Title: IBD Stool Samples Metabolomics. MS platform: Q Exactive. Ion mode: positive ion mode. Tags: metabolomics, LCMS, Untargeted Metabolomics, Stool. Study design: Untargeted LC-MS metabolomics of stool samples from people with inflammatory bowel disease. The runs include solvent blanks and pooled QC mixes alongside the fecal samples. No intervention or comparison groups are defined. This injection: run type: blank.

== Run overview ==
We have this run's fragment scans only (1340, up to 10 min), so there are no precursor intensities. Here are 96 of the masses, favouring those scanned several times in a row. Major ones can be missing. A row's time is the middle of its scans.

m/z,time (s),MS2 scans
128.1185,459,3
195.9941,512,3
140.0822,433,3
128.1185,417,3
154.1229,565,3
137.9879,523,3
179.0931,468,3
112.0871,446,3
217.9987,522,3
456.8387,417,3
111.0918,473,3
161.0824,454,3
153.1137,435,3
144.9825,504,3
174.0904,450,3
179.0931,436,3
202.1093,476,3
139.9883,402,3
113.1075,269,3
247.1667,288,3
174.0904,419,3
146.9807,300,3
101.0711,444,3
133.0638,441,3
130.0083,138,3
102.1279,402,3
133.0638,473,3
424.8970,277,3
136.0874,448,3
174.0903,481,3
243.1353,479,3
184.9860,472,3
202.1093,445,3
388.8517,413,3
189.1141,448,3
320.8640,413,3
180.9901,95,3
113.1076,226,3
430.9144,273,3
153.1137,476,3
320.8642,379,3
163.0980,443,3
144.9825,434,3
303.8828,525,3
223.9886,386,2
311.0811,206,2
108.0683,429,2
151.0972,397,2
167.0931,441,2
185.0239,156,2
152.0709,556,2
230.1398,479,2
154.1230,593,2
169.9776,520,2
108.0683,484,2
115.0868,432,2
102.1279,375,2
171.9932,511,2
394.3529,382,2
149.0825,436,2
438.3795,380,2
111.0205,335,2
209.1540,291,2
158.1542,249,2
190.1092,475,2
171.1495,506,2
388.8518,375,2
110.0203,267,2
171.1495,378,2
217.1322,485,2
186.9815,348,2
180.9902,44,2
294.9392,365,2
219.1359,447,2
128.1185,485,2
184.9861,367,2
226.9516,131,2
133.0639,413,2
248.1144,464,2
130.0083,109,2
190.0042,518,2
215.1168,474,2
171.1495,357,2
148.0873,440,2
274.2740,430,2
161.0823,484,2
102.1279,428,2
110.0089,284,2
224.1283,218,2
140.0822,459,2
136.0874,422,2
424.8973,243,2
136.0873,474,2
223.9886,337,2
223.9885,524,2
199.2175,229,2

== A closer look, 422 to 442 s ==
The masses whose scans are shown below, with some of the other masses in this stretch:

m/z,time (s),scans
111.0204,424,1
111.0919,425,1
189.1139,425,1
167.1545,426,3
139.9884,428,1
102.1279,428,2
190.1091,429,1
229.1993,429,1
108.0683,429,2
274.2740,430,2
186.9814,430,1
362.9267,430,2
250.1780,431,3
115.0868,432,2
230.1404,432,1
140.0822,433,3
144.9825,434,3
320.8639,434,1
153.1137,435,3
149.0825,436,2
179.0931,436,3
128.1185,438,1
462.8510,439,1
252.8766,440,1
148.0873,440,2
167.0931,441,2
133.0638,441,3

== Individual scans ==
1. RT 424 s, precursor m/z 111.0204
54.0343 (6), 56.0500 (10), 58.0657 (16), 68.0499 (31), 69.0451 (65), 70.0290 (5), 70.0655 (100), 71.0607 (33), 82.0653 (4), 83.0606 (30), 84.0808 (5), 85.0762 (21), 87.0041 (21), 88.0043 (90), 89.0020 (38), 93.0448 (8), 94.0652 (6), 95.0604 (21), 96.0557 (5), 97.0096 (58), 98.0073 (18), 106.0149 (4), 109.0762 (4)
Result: Unassigned.

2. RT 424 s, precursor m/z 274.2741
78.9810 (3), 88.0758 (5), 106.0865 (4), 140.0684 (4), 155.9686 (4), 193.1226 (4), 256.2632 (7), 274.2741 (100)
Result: Tentatively Lauryldiethanolamine, CCCCCCCCCCCCN(CCO)CCO or a related isomer (C16H35NO2, [M+H]+). (p = 0.69).
Assigned peaks:
88.0758: C4H10NO+
106.0865: C4H12NO2+
256.2632: C16H34NO+
274.2741: precursor

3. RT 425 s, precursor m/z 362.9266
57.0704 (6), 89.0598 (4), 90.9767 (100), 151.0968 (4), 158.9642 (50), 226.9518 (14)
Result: Reads as salt cluster ion. (p = 0.94)

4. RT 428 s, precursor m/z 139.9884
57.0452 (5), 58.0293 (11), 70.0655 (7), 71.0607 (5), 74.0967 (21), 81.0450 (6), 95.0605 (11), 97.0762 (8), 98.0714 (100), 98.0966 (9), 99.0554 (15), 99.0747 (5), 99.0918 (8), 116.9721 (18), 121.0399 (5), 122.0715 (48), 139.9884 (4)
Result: Unknown.

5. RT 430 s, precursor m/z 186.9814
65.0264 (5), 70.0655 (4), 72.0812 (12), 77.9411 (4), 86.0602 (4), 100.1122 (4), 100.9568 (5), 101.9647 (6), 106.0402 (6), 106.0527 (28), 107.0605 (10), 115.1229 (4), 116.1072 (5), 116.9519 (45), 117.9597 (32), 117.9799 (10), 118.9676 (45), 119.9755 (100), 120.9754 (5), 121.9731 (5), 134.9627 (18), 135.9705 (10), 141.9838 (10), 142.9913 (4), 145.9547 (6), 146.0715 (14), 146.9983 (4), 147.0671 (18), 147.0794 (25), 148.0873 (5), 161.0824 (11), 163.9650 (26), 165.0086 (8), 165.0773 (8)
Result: Reads as inorganic or metal-containing ion. (p = 0.80)

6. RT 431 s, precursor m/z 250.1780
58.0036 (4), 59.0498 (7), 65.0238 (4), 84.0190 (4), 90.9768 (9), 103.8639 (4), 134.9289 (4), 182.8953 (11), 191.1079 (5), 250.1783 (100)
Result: The ion is C13H25NNaO2+. This ion alone may not settle the call.

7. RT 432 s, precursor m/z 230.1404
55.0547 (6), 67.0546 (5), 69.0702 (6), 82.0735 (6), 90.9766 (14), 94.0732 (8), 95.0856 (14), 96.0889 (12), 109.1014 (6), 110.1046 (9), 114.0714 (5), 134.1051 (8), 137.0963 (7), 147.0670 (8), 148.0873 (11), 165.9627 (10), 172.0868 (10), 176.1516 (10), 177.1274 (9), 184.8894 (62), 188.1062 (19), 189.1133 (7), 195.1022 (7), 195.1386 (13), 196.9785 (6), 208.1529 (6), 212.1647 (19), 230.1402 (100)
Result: Tentative composition C12H16N5+. This ion alone may not settle the call.

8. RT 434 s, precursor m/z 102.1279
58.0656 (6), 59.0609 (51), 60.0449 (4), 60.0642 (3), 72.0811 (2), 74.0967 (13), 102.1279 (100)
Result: The ion is C6H16N+.

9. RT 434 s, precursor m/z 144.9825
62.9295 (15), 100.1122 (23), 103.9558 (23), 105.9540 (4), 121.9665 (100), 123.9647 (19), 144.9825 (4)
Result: Reads as inorganic or metal-containing ion. (p = 0.80)

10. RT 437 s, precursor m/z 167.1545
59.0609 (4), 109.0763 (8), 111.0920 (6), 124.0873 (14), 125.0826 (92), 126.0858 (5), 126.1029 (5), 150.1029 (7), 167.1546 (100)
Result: Tentative composition C10H19N2+. The call may need more than this one scan.

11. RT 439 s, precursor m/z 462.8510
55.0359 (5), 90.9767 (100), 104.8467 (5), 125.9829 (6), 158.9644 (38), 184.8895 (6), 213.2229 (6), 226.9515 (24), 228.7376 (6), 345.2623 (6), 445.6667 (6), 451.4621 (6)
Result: Reads as salt cluster ion (C4H8O10Cl2Na6K+). (p = 0.87)

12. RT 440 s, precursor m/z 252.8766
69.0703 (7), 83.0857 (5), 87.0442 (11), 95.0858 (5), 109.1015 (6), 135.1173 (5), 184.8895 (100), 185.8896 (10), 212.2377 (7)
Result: Unknown.

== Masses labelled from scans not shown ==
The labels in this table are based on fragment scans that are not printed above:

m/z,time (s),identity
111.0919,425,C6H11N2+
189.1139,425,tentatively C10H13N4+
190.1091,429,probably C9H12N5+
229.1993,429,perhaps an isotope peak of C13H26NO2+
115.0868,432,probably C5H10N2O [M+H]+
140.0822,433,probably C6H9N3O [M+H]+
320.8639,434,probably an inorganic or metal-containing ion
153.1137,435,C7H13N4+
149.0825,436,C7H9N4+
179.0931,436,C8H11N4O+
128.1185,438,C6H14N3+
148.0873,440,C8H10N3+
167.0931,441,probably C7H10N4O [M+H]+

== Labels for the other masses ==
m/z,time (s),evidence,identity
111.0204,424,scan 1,unknown
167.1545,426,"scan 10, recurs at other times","tentatively C10H19N2+ (perhaps background, or a peak's tail)"
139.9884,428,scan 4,unknown
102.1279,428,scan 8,probably C6H16N+
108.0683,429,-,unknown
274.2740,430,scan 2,"tentatively Lauryldiethanolamine or an isomer, C16H35NO2 [M+H]+, usually a lab contaminant"
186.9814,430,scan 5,probably an inorganic or metal-containing ion
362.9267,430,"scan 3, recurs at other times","probably a salt cluster ion (perhaps background, or a peak's tail)"
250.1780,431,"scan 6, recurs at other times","probably C13H25NNaO2+ (perhaps background, or a peak's tail)"
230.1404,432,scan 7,tentatively C12H16N5+
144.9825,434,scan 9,probably an inorganic or metal-containing ion
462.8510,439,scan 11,probably a salt cluster ion
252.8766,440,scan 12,unknown
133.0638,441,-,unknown